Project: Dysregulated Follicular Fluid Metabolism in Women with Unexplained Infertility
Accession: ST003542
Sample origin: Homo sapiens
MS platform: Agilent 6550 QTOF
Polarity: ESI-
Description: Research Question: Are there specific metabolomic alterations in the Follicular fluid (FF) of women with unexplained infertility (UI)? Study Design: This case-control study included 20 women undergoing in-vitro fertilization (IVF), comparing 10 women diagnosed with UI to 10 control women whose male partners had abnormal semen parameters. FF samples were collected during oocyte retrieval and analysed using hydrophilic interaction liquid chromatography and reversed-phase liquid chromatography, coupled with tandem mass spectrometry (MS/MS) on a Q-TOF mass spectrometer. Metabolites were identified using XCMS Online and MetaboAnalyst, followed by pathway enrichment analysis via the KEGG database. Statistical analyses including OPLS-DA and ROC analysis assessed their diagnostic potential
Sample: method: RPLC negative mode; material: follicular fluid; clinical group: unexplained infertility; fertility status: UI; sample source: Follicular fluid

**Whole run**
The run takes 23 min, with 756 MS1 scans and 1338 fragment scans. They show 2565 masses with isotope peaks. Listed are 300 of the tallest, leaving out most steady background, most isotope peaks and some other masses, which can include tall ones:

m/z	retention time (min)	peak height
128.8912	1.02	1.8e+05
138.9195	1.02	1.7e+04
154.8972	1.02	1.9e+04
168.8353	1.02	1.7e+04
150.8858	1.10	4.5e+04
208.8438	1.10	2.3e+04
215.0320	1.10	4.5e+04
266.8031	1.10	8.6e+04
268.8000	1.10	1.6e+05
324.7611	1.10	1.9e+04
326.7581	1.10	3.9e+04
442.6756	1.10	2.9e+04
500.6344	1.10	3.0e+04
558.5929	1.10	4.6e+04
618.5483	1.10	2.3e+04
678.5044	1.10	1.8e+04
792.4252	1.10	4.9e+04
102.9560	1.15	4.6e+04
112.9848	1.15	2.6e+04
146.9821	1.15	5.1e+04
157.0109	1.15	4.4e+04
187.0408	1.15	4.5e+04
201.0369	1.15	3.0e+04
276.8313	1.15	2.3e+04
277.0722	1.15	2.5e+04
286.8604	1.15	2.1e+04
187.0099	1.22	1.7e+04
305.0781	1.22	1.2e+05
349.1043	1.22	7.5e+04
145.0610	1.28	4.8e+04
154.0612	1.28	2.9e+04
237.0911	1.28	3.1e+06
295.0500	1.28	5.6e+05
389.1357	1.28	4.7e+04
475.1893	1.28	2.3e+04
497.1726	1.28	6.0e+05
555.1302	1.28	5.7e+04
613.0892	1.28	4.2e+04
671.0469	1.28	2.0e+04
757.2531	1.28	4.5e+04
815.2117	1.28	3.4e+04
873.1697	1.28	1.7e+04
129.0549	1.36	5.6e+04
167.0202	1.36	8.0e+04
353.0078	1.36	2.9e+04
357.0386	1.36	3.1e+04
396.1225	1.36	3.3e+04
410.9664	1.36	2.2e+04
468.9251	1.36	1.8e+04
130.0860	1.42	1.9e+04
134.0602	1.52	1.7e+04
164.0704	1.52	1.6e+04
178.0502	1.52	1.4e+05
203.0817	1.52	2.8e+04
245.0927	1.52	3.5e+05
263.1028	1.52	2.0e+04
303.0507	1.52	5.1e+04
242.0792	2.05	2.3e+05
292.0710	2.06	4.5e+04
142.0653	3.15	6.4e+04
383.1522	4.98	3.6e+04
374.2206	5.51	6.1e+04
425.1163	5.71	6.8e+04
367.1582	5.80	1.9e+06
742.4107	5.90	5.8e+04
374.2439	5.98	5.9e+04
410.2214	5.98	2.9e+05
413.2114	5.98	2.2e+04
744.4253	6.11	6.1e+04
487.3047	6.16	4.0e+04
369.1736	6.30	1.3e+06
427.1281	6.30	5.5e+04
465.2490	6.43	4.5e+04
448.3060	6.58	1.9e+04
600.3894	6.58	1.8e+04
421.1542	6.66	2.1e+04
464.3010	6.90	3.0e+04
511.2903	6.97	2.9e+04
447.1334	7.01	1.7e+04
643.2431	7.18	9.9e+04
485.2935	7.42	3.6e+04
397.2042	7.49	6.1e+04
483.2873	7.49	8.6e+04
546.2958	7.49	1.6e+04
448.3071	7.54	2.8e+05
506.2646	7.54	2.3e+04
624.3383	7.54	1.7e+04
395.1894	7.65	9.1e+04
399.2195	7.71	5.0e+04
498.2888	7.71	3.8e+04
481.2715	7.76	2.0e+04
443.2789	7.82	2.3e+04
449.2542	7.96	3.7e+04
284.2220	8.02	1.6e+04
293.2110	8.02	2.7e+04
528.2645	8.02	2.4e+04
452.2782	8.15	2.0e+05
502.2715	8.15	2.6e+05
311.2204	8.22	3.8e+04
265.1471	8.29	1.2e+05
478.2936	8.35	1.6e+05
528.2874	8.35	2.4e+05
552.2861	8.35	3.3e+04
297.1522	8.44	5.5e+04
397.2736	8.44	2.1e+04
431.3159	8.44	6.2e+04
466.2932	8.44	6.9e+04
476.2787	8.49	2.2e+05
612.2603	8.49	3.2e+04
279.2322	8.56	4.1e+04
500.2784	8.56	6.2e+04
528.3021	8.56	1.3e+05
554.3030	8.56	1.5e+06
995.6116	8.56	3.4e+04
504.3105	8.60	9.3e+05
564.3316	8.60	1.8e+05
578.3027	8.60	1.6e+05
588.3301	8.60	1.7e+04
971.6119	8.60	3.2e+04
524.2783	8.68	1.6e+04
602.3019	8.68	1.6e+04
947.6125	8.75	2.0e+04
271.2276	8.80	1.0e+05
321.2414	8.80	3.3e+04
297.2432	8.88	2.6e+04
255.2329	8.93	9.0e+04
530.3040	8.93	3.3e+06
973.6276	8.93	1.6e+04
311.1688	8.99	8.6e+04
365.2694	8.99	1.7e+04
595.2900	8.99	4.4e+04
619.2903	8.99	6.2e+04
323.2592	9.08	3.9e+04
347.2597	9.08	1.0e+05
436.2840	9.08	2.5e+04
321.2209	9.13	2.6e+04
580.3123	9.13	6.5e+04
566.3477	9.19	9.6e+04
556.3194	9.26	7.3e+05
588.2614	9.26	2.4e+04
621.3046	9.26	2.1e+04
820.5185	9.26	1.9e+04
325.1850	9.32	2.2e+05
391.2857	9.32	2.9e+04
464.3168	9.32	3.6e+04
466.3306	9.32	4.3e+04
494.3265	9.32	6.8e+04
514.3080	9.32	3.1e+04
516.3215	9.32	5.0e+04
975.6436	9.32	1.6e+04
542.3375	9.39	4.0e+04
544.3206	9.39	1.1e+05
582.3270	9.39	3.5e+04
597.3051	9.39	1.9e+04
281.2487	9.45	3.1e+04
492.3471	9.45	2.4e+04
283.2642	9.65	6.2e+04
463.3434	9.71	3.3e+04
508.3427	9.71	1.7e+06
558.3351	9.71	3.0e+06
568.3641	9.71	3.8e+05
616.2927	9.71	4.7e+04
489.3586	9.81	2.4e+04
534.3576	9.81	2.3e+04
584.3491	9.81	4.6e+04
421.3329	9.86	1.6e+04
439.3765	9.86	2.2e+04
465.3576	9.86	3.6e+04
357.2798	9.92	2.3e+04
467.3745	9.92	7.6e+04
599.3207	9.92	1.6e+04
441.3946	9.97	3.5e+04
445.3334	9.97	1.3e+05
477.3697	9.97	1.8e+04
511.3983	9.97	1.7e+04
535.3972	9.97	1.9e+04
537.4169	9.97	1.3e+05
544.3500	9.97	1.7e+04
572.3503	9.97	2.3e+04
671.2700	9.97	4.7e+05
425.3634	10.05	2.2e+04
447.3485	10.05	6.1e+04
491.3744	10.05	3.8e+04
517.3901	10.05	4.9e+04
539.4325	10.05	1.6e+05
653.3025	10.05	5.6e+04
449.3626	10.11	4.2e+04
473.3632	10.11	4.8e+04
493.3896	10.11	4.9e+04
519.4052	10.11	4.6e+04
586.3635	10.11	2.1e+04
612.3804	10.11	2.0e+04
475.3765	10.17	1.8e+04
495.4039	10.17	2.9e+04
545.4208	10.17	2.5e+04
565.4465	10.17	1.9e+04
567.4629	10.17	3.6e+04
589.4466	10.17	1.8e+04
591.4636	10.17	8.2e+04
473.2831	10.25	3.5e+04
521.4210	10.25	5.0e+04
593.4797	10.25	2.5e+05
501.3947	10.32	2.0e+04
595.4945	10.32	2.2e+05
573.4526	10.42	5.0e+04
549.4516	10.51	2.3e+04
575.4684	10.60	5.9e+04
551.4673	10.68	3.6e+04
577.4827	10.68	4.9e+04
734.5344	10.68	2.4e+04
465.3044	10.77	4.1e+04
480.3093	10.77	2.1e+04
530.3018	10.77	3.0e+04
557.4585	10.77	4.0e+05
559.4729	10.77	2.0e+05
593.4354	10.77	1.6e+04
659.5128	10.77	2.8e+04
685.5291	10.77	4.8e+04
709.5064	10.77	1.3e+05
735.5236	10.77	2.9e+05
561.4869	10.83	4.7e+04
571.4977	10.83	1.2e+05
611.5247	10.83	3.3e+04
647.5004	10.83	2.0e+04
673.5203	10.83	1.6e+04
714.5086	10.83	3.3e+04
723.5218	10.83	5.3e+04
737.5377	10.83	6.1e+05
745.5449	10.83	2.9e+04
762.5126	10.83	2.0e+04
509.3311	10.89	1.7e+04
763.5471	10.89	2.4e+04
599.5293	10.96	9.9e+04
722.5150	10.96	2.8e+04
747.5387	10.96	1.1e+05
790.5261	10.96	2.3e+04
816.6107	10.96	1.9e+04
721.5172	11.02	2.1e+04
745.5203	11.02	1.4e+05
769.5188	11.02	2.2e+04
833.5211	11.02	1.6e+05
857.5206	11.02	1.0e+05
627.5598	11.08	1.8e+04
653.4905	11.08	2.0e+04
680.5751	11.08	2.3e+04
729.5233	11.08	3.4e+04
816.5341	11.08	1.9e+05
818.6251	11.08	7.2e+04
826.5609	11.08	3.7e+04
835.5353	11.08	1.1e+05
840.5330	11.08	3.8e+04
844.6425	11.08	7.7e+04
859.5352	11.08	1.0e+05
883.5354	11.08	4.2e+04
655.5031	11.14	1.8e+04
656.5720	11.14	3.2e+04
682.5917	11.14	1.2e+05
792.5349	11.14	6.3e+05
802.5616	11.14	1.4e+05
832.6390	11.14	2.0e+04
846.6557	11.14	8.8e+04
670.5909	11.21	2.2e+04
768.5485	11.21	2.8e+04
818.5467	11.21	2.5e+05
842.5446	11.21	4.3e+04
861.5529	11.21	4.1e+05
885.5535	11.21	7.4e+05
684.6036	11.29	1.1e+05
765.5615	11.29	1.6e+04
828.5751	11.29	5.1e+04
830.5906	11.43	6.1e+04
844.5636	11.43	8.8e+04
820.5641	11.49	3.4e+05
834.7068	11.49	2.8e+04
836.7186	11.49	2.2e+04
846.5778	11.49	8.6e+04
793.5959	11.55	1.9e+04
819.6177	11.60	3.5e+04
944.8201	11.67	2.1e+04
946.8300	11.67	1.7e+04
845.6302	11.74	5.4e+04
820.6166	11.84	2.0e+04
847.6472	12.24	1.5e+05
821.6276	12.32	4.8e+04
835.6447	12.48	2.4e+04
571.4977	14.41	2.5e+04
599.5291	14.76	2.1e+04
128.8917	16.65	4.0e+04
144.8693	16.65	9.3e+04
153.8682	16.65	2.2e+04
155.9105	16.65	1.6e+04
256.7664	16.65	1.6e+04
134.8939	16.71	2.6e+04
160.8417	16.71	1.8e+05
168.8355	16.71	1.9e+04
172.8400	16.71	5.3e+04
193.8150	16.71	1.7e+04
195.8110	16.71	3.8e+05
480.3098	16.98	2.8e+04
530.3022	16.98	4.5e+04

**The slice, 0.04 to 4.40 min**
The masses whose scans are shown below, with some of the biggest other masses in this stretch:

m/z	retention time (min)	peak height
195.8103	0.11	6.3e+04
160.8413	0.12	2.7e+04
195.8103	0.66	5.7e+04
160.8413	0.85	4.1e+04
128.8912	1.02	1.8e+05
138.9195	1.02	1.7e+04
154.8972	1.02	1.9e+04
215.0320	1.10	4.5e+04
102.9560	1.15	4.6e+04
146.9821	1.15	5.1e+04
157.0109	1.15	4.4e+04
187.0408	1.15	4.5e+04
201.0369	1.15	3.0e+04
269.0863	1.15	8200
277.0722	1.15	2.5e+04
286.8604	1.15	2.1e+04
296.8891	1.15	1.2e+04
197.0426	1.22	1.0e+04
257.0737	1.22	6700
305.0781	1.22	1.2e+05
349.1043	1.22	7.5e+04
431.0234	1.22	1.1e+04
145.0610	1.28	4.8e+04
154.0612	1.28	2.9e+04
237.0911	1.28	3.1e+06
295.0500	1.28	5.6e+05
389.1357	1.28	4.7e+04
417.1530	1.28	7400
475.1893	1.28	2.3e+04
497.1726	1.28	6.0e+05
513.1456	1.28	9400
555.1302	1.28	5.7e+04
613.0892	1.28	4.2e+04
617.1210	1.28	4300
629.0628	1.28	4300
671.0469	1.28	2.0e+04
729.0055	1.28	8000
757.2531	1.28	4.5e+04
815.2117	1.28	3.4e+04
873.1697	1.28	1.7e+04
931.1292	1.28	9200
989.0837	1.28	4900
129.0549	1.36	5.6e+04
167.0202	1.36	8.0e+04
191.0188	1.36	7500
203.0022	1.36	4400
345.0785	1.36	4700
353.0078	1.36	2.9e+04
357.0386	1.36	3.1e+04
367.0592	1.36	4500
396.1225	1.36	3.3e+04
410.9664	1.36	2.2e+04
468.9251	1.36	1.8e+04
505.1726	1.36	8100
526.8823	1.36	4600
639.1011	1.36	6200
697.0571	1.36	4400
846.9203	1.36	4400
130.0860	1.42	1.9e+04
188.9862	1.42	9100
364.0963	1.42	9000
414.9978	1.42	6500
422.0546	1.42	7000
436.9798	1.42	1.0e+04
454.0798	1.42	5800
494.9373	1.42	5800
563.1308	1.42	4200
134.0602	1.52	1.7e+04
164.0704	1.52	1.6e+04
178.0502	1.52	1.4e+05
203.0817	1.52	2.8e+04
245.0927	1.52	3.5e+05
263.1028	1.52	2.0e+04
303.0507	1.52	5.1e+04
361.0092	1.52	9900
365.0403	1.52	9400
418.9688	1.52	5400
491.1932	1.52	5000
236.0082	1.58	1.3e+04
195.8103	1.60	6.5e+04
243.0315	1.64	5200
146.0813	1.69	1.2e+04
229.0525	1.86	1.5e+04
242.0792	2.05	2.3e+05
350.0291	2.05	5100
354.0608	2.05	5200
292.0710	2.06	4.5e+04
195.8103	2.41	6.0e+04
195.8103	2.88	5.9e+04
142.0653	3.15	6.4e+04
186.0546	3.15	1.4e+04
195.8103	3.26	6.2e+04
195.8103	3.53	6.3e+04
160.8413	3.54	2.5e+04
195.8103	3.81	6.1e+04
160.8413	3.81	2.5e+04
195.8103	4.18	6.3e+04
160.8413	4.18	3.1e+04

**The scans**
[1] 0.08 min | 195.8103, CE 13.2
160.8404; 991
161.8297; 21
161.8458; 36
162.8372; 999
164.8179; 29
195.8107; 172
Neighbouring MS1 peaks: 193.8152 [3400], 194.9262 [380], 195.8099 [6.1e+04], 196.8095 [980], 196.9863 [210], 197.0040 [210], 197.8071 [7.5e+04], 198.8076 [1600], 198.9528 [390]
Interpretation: Reads as inorganic or metal-containing ion.

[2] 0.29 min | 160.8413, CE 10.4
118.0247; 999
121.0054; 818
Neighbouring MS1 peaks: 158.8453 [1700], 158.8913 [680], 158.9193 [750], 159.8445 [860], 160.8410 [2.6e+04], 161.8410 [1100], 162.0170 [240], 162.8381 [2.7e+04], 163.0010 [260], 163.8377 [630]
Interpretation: Reads as inorganic or metal-containing ion. A better scan would help confirm this.

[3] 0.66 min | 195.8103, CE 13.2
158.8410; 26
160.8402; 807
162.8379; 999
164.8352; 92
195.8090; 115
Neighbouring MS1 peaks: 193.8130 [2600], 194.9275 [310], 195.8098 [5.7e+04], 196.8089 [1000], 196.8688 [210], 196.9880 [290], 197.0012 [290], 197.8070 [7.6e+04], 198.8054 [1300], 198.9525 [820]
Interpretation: Reads as inorganic or metal-containing ion.

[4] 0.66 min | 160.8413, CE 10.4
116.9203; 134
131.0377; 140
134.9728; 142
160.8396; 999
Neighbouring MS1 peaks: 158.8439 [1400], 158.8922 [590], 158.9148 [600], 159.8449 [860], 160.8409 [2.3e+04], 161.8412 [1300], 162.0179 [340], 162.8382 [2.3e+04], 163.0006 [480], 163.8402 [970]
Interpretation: Reads as inorganic or metal-containing ion. A better scan would help confirm this.

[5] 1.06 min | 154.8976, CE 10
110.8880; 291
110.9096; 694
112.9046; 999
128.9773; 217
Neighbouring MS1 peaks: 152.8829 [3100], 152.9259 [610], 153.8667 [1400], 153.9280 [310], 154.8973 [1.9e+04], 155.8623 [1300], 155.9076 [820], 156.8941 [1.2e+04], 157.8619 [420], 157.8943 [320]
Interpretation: Reads as inorganic or metal-containing ion. A better scan would help confirm this.

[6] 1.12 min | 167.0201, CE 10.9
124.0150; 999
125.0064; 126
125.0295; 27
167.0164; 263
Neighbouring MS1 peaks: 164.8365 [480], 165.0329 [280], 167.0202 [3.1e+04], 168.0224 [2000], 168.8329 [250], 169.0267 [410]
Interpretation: Ion C5H3N4O3-, likely [M-H]- of C5H4N4O3; structure open.
Assigned peaks: m/z 124.0150 C4H2N3O2- loss of HNCO
Chance of each structure for C5H4N4O3 [M-H]-: Uric acid, O=c1[nH]c(=O)c2[nH]c(O)nc2[nH]1 0.10; not listed 0.90

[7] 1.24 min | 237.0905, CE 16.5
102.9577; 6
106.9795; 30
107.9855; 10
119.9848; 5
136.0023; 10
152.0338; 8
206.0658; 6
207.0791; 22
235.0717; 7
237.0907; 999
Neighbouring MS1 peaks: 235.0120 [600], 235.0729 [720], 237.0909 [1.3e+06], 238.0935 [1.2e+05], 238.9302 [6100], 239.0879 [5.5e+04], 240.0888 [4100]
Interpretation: Best ion formula, uncertain: C8H17N2O4S-. A better scan would help confirm this.

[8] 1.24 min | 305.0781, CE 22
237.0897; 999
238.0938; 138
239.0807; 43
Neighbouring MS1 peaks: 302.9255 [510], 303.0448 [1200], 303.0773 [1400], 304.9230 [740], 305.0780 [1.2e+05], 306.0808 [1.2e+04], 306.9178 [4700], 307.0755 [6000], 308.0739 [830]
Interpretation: Comes out with scan 7, and the two masses fit one molecule, C8H18N2O4S, as [M-H]- there and [M-H+HCOONa]- here. From this scan alone: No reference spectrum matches. Formula candidates: C11H17N2O6S- 0.09.

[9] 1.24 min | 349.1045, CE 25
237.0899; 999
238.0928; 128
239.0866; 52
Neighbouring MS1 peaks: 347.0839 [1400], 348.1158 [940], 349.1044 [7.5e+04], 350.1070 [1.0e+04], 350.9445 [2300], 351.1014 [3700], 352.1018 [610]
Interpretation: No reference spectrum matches. Formula candidates: C13H21N2O7S- 0.32; C13H23N2O5P2- 0.28.

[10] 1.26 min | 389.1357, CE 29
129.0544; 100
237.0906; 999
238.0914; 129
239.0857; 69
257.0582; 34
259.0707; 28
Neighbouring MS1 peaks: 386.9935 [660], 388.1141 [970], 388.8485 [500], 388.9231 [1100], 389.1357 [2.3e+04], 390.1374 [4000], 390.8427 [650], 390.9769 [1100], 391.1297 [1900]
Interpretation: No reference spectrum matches. Formula candidates: C16H25N2O7S- 0.64. If right, neutral C16H26N2O7S, [M-H]-. If C16H25N2O7S-: assigned product ions: 239.0857 C7H15N2O7-, 237.0906 C8H17N2O4S-, 129.0544 C6H9O3-.

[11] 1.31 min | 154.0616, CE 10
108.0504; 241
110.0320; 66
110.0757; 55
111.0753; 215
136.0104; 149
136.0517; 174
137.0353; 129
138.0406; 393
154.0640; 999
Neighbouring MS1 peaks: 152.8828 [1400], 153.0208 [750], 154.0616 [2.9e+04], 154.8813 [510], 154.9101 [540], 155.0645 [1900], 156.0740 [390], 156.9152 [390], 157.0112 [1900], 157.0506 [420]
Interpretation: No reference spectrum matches. No formula scored well. Precursor loses NH3 to 137.0353, H2O to 136.0517.

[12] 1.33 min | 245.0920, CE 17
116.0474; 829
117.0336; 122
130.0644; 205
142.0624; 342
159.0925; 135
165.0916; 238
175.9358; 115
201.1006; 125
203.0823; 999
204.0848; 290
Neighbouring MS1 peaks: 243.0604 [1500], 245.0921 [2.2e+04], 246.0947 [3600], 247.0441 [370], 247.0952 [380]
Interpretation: Ion C13H13N2O3-, likely [M-H]- of C13H14N2O3; structure open.

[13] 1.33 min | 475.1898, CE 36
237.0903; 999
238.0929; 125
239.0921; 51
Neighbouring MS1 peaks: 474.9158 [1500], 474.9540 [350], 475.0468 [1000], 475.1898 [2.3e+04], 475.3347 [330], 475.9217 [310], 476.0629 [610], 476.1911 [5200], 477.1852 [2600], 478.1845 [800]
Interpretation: Elutes with scan 7, and together they fit one molecule, C8H18N2O4S, as [M-H]- there and [2M-H]- here. So this ion is probably C16H35N4O8S2-.

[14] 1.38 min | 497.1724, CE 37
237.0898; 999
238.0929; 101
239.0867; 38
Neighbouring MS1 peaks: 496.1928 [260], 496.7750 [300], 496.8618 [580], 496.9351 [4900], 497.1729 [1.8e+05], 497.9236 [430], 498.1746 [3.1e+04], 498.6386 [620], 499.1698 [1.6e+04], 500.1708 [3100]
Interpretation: Elutes with scan 7, and together they fit one molecule, C8H18N2O4S, as [M-H]- there and [2M+Na-2H]- here. Going by this scan only: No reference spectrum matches. Formula candidates: C22H29N2O11- 0.15.

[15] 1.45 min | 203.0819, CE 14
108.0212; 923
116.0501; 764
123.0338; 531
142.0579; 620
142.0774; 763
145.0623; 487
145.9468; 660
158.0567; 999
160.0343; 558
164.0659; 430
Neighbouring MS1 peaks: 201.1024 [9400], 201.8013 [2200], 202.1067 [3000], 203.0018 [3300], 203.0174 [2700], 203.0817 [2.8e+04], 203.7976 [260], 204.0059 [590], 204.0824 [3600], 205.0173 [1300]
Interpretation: Ion formula C11H11N2O2-; adduct and structure open. A better scan would help confirm this. Much of the strong signal is not assigned to this ion.

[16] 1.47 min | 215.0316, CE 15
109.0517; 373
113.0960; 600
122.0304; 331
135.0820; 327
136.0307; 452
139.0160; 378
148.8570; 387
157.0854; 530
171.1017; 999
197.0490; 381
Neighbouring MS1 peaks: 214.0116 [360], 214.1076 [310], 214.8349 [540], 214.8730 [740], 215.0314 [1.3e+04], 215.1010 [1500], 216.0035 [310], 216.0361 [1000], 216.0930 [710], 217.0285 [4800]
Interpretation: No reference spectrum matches. No formula scored well.

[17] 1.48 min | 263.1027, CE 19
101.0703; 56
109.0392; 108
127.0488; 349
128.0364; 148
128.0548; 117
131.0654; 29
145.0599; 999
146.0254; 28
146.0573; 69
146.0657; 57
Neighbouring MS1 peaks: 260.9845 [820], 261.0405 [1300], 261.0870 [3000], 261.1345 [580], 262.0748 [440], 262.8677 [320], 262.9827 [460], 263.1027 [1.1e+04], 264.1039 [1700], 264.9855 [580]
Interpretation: Likely Phenylacetylglutamine, NC(=O)CCC(NC(=O)Cc1ccccc1)C(=O)O or a close isomer (C13H16N2O4, [M-H]-).
Assigned peaks: m/z 101.0703 C4H9N2O- loss of C9H6O3; m/z 109.0392 C5H5N2O- loss of C8H10O3; m/z 145.0599 C5H9N2O3- loss of C8H6O
Chance of each structure for C13H16N2O4 [M-H]-: Phenylacetylglutamine, NC(=O)CCC(NC(=O)Cc1ccccc1)C(=O)O 0.40; not listed 0.60

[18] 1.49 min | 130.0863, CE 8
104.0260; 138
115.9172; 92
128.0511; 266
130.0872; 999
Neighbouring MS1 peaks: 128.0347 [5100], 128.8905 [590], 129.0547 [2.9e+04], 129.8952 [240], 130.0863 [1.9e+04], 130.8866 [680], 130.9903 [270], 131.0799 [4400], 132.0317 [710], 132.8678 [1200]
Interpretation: Ion formula C6H12NO2-; adduct and structure open.

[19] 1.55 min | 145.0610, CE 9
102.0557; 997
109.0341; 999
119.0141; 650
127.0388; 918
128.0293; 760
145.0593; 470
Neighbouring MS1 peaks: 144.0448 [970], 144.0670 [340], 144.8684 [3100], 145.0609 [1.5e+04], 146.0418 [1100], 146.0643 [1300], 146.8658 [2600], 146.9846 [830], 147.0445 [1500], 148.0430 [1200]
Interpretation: Ion C5H9N2O3-, likely [M-H]- of C5H10N2O3; structure open. Much of the strong signal is not assigned to this ion.

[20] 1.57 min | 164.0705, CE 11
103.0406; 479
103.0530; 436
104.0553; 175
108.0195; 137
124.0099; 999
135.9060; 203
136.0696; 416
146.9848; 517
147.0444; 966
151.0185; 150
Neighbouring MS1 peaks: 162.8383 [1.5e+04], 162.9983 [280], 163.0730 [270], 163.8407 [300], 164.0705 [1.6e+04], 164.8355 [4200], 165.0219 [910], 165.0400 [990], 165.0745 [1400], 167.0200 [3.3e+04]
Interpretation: Ion C9H10NO2-, likely [M-H]- of C9H11NO2; structure open. Much of the strong signal is not assigned to this ion.

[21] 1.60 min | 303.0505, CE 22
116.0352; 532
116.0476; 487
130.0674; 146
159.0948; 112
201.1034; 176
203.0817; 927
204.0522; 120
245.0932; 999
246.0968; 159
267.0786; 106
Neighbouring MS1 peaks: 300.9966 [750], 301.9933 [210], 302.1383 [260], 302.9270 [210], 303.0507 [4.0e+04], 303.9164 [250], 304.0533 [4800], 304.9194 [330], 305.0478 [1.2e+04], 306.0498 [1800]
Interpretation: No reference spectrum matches. No formula scored well. Fragments with one fitting formula: 116.0352 C4H6NO3-.

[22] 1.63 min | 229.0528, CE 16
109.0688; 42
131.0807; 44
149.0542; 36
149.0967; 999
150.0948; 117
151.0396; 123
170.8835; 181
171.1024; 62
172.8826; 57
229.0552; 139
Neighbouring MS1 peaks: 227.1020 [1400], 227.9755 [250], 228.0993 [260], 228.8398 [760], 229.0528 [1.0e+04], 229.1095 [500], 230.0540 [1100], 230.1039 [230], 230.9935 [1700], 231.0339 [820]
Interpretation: Ion C10H13O4S-, likely [M-H]- of C10H14O4S; structure open.
Assigned peaks: m/z 149.0967 C10H13O- loss of SO3; m/z 151.0396 C8H7O3- loss of C2H6OS

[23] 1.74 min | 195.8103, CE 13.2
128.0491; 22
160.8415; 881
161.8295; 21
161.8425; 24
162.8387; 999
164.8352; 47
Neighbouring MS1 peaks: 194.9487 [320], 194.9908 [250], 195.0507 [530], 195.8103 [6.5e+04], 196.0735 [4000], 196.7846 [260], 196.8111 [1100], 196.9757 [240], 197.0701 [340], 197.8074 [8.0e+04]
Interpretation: Reads as inorganic or metal-containing ion.

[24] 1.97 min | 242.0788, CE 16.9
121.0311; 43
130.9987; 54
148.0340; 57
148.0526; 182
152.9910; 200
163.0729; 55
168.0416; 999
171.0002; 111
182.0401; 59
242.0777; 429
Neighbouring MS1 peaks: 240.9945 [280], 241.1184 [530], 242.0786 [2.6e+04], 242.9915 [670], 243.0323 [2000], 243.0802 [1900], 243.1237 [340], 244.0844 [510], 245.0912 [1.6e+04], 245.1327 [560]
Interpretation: Best ion formula, uncertain: C7H17NO6P-.
Assigned peaks: m/z 168.0416 C4H11NO4P- loss of C3H6O2; m/z 242.0777 precursor

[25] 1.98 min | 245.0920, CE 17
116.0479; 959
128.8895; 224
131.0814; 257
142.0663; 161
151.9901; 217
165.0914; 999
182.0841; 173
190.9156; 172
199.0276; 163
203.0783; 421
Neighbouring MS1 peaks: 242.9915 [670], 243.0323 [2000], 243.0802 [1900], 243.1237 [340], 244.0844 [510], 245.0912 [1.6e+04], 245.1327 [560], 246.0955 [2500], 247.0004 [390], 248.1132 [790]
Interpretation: Best ion formula, uncertain: C13H13N2O3-.

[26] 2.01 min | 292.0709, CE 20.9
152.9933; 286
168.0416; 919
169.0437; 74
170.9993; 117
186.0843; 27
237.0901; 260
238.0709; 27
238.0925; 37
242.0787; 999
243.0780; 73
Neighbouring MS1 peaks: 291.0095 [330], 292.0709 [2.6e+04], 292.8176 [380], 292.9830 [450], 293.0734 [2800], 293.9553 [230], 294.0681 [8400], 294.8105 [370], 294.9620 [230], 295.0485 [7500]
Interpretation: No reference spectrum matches. Formula candidates: C8H20ClNO6P- 0.14.

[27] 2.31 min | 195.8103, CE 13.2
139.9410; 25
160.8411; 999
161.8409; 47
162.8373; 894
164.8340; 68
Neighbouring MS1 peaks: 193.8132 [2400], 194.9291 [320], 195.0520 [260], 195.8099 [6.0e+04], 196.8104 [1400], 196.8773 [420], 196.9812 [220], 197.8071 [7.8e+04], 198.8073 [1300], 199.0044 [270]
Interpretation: Reads as inorganic or metal-containing ion.

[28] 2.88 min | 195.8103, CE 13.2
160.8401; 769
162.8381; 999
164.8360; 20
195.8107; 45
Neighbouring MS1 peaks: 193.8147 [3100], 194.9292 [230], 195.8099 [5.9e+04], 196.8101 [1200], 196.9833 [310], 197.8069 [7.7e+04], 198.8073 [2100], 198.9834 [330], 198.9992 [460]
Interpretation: Reads as inorganic or metal-containing ion.

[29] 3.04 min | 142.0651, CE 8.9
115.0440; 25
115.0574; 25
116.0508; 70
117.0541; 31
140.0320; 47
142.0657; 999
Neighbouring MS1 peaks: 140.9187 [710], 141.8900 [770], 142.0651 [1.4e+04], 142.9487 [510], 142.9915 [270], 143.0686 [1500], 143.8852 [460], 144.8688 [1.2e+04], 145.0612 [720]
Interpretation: Ion formula C10H8N-; adduct and structure open. A better scan would help confirm this.

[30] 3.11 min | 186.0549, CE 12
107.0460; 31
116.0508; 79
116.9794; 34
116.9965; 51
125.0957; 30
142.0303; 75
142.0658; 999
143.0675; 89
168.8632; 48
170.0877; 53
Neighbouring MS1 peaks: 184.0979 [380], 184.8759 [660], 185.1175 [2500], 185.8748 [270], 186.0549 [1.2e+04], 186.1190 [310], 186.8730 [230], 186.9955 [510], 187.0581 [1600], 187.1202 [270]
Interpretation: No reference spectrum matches. Formula candidates: C11H8NO2- 0.75. If right, neutral C11H9NO2, [M-H]-. Precursor loses CO2 to 142.0658. Fragments with one fitting formula: 142.0658 C10H8N-.

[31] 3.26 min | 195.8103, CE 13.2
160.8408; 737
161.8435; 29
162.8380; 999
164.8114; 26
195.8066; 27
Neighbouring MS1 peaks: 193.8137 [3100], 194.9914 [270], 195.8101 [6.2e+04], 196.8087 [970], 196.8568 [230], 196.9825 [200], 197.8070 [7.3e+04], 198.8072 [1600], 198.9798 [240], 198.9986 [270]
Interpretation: Reads as inorganic or metal-containing ion.

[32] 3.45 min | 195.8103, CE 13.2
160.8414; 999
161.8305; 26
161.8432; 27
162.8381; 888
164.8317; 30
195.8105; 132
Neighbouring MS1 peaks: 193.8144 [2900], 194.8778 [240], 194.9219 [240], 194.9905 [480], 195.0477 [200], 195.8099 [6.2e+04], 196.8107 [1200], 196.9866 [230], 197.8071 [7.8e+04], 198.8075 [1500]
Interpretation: Reads as inorganic or metal-containing ion.

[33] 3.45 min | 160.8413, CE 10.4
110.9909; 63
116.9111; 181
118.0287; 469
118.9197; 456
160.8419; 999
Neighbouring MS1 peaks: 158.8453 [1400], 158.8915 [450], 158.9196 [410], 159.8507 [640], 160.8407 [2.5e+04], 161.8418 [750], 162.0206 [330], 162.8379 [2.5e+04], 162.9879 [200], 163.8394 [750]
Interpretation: Reads as inorganic or metal-containing ion. A better scan would help confirm this.

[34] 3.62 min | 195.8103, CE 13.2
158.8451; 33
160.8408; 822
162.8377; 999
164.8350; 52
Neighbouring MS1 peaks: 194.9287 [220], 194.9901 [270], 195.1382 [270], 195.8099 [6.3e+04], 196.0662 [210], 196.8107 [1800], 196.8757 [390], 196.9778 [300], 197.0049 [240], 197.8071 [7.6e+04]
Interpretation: Reads as inorganic or metal-containing ion.

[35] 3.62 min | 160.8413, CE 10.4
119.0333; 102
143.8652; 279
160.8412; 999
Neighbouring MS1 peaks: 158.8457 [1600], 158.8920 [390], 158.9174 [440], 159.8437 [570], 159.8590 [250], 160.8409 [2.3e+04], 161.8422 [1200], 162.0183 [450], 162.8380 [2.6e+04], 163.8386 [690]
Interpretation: Reads as inorganic or metal-containing ion.

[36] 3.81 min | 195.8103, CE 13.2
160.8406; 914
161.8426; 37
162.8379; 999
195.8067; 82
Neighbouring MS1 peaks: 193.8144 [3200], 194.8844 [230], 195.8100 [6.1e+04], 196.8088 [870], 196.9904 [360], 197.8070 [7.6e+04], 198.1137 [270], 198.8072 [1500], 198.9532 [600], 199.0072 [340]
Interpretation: Reads as inorganic or metal-containing ion.

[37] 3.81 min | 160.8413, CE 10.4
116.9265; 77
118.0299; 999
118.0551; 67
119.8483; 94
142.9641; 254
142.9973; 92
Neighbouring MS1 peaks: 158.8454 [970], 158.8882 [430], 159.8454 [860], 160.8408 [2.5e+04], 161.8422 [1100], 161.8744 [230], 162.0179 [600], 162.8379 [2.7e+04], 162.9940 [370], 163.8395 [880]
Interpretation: Reads as inorganic or metal-containing ion. A better scan would help confirm this.

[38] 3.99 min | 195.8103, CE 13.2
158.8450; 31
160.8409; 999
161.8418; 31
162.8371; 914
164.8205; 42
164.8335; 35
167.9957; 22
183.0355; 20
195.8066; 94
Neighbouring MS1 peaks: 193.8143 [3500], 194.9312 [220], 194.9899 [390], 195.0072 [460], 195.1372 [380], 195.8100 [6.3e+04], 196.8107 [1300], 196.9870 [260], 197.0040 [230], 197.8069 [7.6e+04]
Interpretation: Reads as inorganic or metal-containing ion.

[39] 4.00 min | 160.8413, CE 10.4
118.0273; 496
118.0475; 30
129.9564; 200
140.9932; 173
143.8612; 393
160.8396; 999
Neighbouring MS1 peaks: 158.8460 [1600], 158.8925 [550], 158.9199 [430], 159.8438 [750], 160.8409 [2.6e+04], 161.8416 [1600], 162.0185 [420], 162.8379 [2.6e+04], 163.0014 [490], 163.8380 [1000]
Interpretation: Reads as inorganic or metal-containing ion. A better scan would help confirm this.

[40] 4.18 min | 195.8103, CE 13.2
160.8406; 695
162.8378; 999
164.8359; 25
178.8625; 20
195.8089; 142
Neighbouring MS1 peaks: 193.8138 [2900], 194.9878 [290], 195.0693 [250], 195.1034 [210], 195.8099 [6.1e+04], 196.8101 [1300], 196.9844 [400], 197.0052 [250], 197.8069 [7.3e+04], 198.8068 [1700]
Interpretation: Reads as inorganic or metal-containing ion.

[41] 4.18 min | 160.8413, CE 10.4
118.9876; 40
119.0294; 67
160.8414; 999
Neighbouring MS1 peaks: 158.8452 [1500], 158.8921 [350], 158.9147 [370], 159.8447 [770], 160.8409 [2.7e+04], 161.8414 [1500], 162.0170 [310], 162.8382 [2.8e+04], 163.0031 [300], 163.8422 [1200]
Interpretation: Reads as inorganic or metal-containing ion. A better scan would help confirm this.

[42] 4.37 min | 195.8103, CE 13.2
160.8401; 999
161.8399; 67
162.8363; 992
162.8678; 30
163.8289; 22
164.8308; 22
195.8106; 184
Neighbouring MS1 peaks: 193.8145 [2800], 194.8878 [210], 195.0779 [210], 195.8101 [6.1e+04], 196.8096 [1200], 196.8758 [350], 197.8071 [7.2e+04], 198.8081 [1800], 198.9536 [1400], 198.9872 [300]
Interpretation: Reads as inorganic or metal-containing ion.

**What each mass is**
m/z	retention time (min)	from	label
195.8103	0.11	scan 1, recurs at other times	probably an inorganic or metal-containing ion (perhaps background, or a peak's tail)
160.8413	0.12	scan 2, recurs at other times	probably an inorganic or metal-containing ion (perhaps background, or a peak's tail)
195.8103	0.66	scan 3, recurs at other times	probably an inorganic or metal-containing ion (perhaps background, or a peak's tail)
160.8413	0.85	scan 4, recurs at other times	probably an inorganic or metal-containing ion (perhaps background, or a peak's tail)
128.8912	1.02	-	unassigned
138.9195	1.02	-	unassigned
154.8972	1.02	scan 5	probably an inorganic or metal-containing ion
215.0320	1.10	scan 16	unassigned
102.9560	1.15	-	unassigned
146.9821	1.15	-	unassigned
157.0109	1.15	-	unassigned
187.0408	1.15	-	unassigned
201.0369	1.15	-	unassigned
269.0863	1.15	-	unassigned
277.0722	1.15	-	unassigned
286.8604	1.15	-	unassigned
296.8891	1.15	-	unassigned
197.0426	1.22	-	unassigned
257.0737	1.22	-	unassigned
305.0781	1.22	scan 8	unassigned
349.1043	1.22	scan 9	unassigned
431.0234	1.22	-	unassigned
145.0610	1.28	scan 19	probably C5H10N2O3 [M-H]- (the spectrum may be mixed)
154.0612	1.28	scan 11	unassigned
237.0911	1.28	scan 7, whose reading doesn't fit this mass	unassigned
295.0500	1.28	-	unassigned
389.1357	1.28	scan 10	unassigned
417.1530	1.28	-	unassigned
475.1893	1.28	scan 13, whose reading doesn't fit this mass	unassigned
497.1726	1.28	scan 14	unassigned
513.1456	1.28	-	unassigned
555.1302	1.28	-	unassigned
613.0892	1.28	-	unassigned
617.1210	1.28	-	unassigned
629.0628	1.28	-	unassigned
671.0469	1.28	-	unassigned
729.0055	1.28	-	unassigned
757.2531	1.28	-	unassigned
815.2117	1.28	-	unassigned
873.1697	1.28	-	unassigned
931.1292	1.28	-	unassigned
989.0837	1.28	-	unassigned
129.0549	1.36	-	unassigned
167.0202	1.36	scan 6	probably C5H4N4O3 [M-H]-
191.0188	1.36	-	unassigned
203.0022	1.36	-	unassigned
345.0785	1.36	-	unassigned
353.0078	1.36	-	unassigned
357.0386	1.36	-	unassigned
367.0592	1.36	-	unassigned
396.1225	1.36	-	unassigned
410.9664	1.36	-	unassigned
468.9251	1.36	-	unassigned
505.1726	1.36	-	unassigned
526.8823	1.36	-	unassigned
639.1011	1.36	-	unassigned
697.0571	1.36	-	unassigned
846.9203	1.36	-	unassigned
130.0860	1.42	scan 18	probably C6H12NO2-
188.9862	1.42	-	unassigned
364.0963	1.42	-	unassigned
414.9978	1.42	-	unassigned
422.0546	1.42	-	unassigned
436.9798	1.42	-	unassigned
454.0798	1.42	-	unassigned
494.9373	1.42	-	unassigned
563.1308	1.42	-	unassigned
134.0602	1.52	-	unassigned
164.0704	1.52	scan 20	probably C9H11NO2 [M-H]- (the spectrum may be mixed)
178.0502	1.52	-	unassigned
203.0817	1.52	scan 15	probably C11H11N2O2- (the spectrum may be mixed)
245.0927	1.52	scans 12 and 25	probably C13H14N2O3 [M-H]-
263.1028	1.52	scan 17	likely Phenylacetylglutamine or an isomer, C13H16N2O4 [M-H]-
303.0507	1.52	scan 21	unassigned
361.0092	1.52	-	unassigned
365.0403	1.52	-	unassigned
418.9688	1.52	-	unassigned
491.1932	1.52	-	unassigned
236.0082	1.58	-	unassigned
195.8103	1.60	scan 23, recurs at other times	probably an inorganic or metal-containing ion (perhaps background, or a peak's tail)
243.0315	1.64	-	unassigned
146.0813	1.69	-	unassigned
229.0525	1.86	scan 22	probably C10H14O4S [M-H]-
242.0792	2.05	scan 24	tentatively C7H17NO6P-
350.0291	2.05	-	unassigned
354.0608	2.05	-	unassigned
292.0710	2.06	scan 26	unassigned
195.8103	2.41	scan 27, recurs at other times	probably an inorganic or metal-containing ion (perhaps background, or a peak's tail)
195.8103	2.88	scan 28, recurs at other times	probably an inorganic or metal-containing ion (perhaps background, or a peak's tail)
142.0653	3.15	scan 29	probably C10H8N-
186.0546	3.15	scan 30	unassigned
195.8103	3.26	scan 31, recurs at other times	probably an inorganic or metal-containing ion (perhaps background, or a peak's tail)
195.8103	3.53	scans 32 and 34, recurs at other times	probably an inorganic or metal-containing ion (perhaps background, or a peak's tail)
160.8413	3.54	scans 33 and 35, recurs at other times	probably an inorganic or metal-containing ion (perhaps background, or a peak's tail)
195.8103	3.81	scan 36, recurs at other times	probably an inorganic or metal-containing ion (perhaps background, or a peak's tail)
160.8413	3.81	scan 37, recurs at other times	probably an inorganic or metal-containing ion (perhaps background, or a peak's tail)
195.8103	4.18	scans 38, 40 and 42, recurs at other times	probably an inorganic or metal-containing ion (perhaps background, or a peak's tail)
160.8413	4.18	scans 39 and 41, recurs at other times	probably an inorganic or metal-containing ion (perhaps background, or a peak's tail)